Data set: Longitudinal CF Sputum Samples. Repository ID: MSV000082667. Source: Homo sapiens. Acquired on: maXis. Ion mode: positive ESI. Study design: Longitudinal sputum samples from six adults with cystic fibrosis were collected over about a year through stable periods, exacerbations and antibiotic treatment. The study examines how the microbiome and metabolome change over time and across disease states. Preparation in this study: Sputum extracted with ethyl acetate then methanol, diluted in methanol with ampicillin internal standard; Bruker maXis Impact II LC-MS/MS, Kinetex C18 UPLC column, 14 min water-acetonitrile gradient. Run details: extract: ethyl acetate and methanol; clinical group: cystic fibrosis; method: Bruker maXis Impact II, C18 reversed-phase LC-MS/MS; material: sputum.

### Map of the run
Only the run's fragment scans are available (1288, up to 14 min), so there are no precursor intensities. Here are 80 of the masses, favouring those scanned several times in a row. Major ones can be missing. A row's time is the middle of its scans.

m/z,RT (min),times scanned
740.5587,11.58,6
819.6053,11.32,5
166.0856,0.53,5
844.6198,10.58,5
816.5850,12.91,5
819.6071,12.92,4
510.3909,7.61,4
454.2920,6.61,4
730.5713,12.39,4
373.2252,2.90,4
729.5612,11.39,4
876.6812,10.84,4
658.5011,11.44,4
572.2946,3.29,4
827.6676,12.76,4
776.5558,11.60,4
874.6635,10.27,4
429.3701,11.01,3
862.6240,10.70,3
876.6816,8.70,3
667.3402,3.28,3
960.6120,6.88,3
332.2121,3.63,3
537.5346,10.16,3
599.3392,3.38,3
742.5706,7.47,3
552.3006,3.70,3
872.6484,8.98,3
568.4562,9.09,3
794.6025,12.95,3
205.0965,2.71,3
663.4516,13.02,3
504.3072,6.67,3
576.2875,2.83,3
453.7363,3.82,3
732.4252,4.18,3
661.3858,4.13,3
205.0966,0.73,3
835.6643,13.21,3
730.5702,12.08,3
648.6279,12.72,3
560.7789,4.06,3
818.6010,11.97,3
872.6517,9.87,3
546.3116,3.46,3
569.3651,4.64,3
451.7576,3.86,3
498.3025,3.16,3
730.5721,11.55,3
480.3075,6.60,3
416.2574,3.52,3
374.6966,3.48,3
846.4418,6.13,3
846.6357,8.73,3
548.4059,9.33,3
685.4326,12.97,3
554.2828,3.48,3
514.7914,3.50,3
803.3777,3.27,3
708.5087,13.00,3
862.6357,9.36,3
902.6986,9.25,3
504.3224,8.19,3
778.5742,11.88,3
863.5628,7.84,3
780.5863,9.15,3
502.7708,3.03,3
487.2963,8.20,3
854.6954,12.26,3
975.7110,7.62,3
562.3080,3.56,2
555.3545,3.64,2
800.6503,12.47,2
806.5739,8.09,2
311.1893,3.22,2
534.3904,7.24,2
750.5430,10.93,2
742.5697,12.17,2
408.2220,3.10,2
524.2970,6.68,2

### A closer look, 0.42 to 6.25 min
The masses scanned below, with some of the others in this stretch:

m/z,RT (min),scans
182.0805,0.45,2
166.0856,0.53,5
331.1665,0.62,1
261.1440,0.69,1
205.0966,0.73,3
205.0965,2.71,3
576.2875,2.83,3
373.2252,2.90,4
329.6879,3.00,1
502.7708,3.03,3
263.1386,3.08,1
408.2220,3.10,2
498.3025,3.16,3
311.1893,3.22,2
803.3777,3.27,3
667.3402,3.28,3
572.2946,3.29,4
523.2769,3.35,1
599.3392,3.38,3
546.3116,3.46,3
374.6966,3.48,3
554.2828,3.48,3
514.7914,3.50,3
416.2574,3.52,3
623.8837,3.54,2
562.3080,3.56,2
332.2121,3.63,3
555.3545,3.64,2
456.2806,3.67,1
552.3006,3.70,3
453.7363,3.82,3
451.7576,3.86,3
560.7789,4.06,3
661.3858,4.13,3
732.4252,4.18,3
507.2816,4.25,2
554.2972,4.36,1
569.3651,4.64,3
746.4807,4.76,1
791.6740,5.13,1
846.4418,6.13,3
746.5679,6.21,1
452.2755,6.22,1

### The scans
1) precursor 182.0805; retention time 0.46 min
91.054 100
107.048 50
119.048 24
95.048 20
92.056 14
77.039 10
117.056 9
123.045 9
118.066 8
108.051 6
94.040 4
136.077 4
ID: Formula C9H11NO3, ion [M+H]+. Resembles Tyrosine (c1cc(CC(N)C(=O)O)ccc1O) but not peak for peak; possibly an isomer. (Carboxylic acids and derivatives).
Peaks:
- 119.048 C8H7O+ (loss of CH5NO2)
- 107.048 C7H7O+ (loss of C2H5NO2)
- 95.048 C6H7O+ (loss of C3H5NO2)
- 91.054 C7H7+ (loss of C2H5NO3)

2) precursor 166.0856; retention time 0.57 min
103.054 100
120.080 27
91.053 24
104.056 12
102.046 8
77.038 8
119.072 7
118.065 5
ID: C9H11NO2, [M+H]+: Phenylalanine or an isomer (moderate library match). NC(Cc1ccccc1)C(=O)O. Belongs to Organic acids and derivatives / Carboxylic acids and derivatives.
Peaks:
- 120.080 C8H10N+ (loss of CH2O2)
- 118.065 C8H8N+ (loss of CH4O2)
- 103.054 C8H7+ (loss of CH5NO2)
- 91.053 C7H7+ (loss of C2H5NO2)
- 77.038 C6H5+ (loss of C3H7NO2)

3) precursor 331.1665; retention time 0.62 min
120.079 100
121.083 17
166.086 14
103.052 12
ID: Composition C18H23N2O4+; not identified further. (p = 1.00). Likely class: Carboxylic acids and derivatives.
Peaks:
- 166.086 C9H12NO2+ (loss of C9H11NO2)
- 120.079 C8H10N+

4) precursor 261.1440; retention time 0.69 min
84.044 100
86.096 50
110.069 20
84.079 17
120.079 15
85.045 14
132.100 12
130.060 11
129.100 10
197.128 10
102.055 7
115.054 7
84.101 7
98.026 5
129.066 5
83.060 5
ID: C11H21N2O5+; most likely C11H20N2O5 as [M+H]+. No structure assigned. (p = 0.99). Likely class: Carboxylic acids and derivatives.
Ranked candidates for C11H20N2O5 [M+H]+:
- Glu-Leu, CC(C)CC(NC(=O)C(N)CCC(=O)O)C(=O)O, p=6%
- glutamylisoleucine, CCC(C)C(NC(=O)C(N)CCC(=O)O)C(=O)O, p=4%
- other, p=90%
Peaks:
- 197.128 C10H17N2O2+ (loss of CH2O2 + H2O)
- 129.066 C5H9N2O2+ (loss of C6H12O3)
- 120.079 C8H10N+
- 115.054 C9H7+
- 102.055 C4H8NO2+ (loss of C7H13NO3)
- 86.096 C5H12N+ (loss of C6H9NO5)
- 84.044 C4H6NO+ (loss of C7H15NO4)
- 83.060 C4H7N2+ (loss of C7H14O5)

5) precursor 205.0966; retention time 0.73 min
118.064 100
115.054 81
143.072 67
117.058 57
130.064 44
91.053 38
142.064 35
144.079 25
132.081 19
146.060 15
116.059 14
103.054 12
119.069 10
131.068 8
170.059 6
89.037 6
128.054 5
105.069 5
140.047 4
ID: C11H12N2O2, seen as [M+H]+. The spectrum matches Tryptophan, c1[nH]c2ccccc2c1CC(N)C(=O)O (MSI level 2). Stereochemistry is not determined. Compound class: Organoheterocyclic compounds > Indoles and derivatives.
Peaks:
- 170.059 C11H8NO+ (loss of H2O + NH3)
- 146.060 C9H8NO+ (loss of C2H5NO)
- 144.079 C10H10N+ (loss of CH3NO2)
- 143.072 C10H9N+•
- 142.064 C10H8N+ (loss of CH5NO2)
- 132.081 C9H10N+ (loss of C2H3NO2)
- 130.064 C9H8N+ indolylmethyl (quinolinium)
- 118.064 C8H8N+ (loss of C3H5NO2)
- 117.058 C8H7N+•
- 115.054 C9H7+ (loss of C2H6N2O2)
- 105.069 C8H9+ (loss of C3H4N2O2)
- 103.054 C8H7+ (loss of C3H6N2O2)
- 91.053 C7H7+ (loss of C4H6N2O2)

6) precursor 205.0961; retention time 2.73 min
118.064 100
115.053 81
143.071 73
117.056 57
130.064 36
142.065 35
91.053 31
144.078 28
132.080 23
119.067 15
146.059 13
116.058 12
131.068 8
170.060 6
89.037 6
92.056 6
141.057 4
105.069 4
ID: C11H12N2O2, seen as [M+H]+. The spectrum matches Tryptophan, NC(Cc1c[nH]c2ccccc12)C(=O)O (MSI level 2). Class: Organoheterocyclic compounds / Indoles and derivatives.
Peaks:
- 170.060 C11H8NO+ (loss of H2O + NH3)
- 146.059 C9H8NO+ (loss of C2H5NO)
- 143.071 C10H9N+•
- 142.065 C10H8N+ (loss of CH5NO2)
- 132.080 C9H10N+ (loss of C2H3NO2)
- 130.064 C9H8N+ indolylmethyl (quinolinium)
- 118.064 C8H8N+ (loss of C3H5NO2)
- 117.056 C8H7N+•
- 115.053 C9H7+ (loss of C2H6N2O2)
- 105.069 C8H9+ (loss of C3H4N2O2)
- 91.053 C7H7+ (loss of C4H6N2O2)
- 89.037 C7H5+ (loss of C4H8N2O2)

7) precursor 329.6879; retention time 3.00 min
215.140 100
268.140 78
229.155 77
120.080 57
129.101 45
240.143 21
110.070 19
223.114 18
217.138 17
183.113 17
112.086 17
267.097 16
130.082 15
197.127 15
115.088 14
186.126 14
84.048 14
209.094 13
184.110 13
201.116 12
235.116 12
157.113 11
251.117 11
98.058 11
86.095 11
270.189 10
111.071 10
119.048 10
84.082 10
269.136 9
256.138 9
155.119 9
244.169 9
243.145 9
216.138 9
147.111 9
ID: Fragments with one fitting formula: 120.080 C8H10N+, 112.086 C5H10N3+, 110.070 C5H8N3+. Often a marker: 120.080 (phenylalanine immonium), 110.070 (histidine immonium); isomers are possible. Formula: undetermined. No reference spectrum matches.

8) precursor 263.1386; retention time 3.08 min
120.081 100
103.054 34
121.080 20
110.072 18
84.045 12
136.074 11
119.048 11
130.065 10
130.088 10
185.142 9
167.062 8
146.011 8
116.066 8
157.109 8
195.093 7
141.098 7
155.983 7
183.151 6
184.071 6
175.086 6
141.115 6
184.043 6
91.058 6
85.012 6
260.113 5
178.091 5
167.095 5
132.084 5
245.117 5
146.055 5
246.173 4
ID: C14H19N2O3+; most likely C14H18N2O3 as [M+H]+. No structure assigned. (p = 0.97). Likely class: Carboxylic acids and derivatives.
Peaks:
- 175.086 C10H11N2O+ (loss of C4H8O2)
- 130.065 C9H8N+ (loss of C5H11NO3)
- 120.081 C8H10N+ (loss of C6H9NO3)
- 119.048 C8H7O+ (loss of C6H12N2O2)
- 103.054 C8H7+ (loss of C6H12N2O3)

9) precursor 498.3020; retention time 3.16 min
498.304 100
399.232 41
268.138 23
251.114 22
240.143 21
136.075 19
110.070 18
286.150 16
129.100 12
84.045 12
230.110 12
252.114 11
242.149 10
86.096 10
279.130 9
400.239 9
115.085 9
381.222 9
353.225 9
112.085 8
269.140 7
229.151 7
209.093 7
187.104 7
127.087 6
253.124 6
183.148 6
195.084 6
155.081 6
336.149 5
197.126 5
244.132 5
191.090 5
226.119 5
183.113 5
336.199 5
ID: C22H40N7O6+; most likely C22H39N7O6 as [M+H]+. No structure assigned. (p = 0.92).
Ranked candidates for C22H39N7O6 [M+H]+:
- CC(C)CC(NC(=O)C(CCCNC(=N)N)NC(=O)C1CCC(=O)N1)C(=O)NC(C(=O)O)C(C)C (in silico), p=12%
- CCC(C)C(NC(=O)C(CCCNC(=N)N)NC(=O)C1CCC(=O)N1)C(=O)NC(C(=O)O)C(C)C (in silico), p=5%
- other, p=83%
Peaks:
- 498.304 C22H40N7O6+ (precursor)
- 400.239 C17H32N6O5+•
- 399.232 C17H31N6O5+ (loss of C5H9NO)
- 381.222 C17H29N6O4+ (loss of C5H11NO2)
- 336.199 C16H26N5O3+ (loss of C6H14N2O3)
- 286.150 C11H20N5O4+
- 279.130 C9H19N4O6+
- 268.138 C11H18N5O3+
- 253.124 C6H17N6O5+
- 252.114 C17H16O2+•
- 244.132 C15H18NO2+
- 242.149 C11H20N3O3+
- 230.110 C7H14N6O3+•
- 209.093 C13H11N3+•
- 191.090 C8H15O5+
- 183.148 C10H19N2O+
- 183.113 C9H15N2O2+
- 155.081 C7H11N2O2+
- 136.075 C8H10NO+
- 115.085 C5H11N2O+
- 110.070 C5H8N3+
- 86.096 C5H12N+

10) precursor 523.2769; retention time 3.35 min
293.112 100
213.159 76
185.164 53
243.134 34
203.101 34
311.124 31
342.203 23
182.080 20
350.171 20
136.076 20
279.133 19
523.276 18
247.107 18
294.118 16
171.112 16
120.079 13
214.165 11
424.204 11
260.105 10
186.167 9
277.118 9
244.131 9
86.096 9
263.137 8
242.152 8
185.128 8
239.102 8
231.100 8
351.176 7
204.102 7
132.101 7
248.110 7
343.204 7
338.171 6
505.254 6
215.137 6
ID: C25H39N4O8+; most likely C25H38N4O8 as [M+H]+. No structure assigned. (p = 0.95). Likely class: Polypeptides.
Peaks:
- 523.276 C25H39N4O8+ (precursor)
- 424.204 C20H30N3O7+ (loss of C5H9NO)
- 293.112 C14H17N2O5+
- 279.133 C14H19N2O4+
- 277.118 C14H17N2O4+
- 263.137 C14H19N2O3+
- 260.105 C18H14NO+
- 247.107 C13H15N2O3+
- 243.134 C11H19N2O4+
- 242.152 C16H20NO+
- 239.102 C11H15N2O4+
- 231.100 C14H15O3+
- 215.137 C10H19N2O3+
- 213.159 C11H21N2O2+
- 203.101 C8H15N2O4+
- 185.164 C10H21N2O+
- 185.128 C9H17N2O2+
- 182.080 C9H12NO3+
- 171.112 C8H15N2O2+
- 132.101 C6H14NO2+
- 86.096 C5H12N+

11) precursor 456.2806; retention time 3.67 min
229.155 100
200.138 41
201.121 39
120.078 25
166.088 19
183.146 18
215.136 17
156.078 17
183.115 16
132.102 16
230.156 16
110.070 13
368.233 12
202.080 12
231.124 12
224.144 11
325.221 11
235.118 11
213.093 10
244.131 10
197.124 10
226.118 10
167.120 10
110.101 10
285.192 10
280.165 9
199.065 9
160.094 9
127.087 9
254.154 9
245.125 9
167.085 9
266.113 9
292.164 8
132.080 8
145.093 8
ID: Fragments with one fitting formula: 132.102 C6H14NO2+, 132.080 C9H10N+, 127.087 C6H11N2O+, 110.070 C5H8N3+. Formula: undetermined. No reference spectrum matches.

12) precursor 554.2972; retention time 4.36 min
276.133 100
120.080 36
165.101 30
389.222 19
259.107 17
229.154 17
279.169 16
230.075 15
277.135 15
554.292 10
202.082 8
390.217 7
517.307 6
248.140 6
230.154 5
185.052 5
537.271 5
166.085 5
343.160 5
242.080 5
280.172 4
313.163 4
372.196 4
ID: C29H40N5O6+; most likely C29H39N5O6 as [M+H]+. No structure assigned. (p = 0.98). Likely class: Polypeptides.
Ranked candidates for C29H39N5O6 [M+H]+:
- CC(C)CC(NC(=O)C(CCC(N)=O)NC(=O)C(N)Cc1ccccc1)C(=O)NC(Cc1ccccc1)C(=O)O (in silico), p=15%
- CCC(C)C(NC(=O)C(CCC(N)=O)NC(=O)C(N)Cc1ccccc1)C(=O)NC(Cc1ccccc1)C(=O)O (in silico), p=6%
- other, p=79%
Peaks:
- 554.292 C29H40N5O6+ (precursor)
- 537.271 C29H37N4O6+ (loss of NH3)
- 389.222 C25H29N2O2+ (loss of C4H11N3O4)
- 372.196 C25H26NO2+ (loss of C4H14N4O4)
- 343.160 C14H23N4O6+
- 279.169 C15H23N2O3+
- 276.133 C14H18N3O3+
- 259.107 C14H15N2O3+
- 242.080 C14H12NO3+
- 230.154 C15H20NO+
- 230.075 C8H12N3O5+
- 229.154 C11H21N2O3+
- 202.082 C7H12N3O4+
- 166.085 C9H12NO2+
- 165.101 C9H13N2O+
- 120.080 C8H10N+

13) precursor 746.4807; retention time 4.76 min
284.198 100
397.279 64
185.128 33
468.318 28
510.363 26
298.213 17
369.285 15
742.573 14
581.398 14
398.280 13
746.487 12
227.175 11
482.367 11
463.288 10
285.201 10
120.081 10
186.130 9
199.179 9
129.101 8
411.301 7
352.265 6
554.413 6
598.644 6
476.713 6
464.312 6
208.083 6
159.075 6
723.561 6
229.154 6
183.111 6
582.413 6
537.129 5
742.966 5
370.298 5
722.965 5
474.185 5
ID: C38H64N7O8+; most likely C38H63N7O8 as [M+H]+. No structure assigned. (p = 0.92). Likely class: Polypeptides.
Peaks:
- 581.398 C29H53N6O6+ (loss of C9H11NO2)
- 474.185 C23H28N3O8+
- 463.288 C24H39N4O5+
- 411.301 C26H39N2O2+
- 369.285 C19H37N4O3+
- 352.265 C13H34N7O4+
- 229.154 C11H21N2O3+
- 227.175 C12H23N2O2+
- 199.179 C11H23N2O+
- 185.128 C9H17N2O2+
- 129.101 C6H13N2O+
- 120.081 C8H10N+

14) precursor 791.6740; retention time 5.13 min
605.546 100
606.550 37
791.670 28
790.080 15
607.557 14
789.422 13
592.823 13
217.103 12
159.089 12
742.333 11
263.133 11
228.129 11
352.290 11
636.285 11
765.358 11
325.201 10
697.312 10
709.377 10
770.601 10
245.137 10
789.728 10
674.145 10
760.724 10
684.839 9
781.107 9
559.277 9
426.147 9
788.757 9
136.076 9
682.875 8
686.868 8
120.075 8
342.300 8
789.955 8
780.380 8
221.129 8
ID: Formula: undetermined. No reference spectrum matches.

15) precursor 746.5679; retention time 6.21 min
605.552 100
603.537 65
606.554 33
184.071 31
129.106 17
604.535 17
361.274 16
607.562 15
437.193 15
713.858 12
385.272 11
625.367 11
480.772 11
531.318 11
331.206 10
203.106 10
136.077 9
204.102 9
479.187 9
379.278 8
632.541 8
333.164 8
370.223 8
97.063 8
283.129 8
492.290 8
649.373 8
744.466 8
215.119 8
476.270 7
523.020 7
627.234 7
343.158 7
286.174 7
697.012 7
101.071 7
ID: Composition C41H81NO8P+; not identified further.

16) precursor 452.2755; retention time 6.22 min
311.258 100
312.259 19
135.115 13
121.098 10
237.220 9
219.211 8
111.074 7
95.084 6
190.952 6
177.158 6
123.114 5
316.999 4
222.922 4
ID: Fragments are those of a lysophosphatidylethanolamine. Mass fits LPE 16:1, C21H42NO7P, as [M+H]+. Double-bond position and branching are not determined.
Peaks:
- 311.258 C19H35O3+ (loss of C2H8NO4P)
- 237.220 C16H29O+
- 219.211 C16H27+
- 95.084 C7H11+

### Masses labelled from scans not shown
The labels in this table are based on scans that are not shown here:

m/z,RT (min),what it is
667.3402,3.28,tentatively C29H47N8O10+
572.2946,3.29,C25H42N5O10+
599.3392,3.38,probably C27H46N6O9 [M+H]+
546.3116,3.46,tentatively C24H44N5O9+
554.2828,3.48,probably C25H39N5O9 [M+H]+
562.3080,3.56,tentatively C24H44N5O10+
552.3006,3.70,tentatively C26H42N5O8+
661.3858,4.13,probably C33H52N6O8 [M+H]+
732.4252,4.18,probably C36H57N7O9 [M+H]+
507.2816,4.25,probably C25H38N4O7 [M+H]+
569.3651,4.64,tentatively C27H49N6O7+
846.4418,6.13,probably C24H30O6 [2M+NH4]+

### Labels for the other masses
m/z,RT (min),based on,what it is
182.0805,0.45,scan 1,"tentatively Tyrosine or an isomer, C9H11NO3 [M+H]+"
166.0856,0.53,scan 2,"tentatively Phenylalanine or an isomer, C9H11NO2 [M+H]+"
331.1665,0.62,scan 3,C18H23N2O4+
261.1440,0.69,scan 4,probably C11H20N2O5 [M+H]+
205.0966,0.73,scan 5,"putatively Tryptophan, C11H12N2O2 [M+H]+"
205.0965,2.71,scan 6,"putatively Tryptophan, C11H12N2O2 [M+H]+"
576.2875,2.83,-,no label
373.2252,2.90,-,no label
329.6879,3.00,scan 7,no label
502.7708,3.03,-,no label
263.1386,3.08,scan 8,probably C14H18N2O3 [M+H]+
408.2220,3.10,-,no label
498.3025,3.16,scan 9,probably C22H39N7O6 [M+H]+
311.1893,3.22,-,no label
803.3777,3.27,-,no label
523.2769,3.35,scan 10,probably C25H38N4O8 [M+H]+
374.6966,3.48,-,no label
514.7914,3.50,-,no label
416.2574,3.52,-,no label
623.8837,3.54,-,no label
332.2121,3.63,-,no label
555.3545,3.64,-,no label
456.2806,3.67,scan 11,no label
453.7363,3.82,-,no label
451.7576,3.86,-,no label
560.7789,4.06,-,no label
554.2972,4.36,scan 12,probably C29H39N5O6 [M+H]+
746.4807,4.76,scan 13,probably C38H63N7O8 [M+H]+
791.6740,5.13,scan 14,no label
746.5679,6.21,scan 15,probably C41H81NO8P+
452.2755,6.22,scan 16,"LPE 16:1, C21H42NO7P [M+H]+"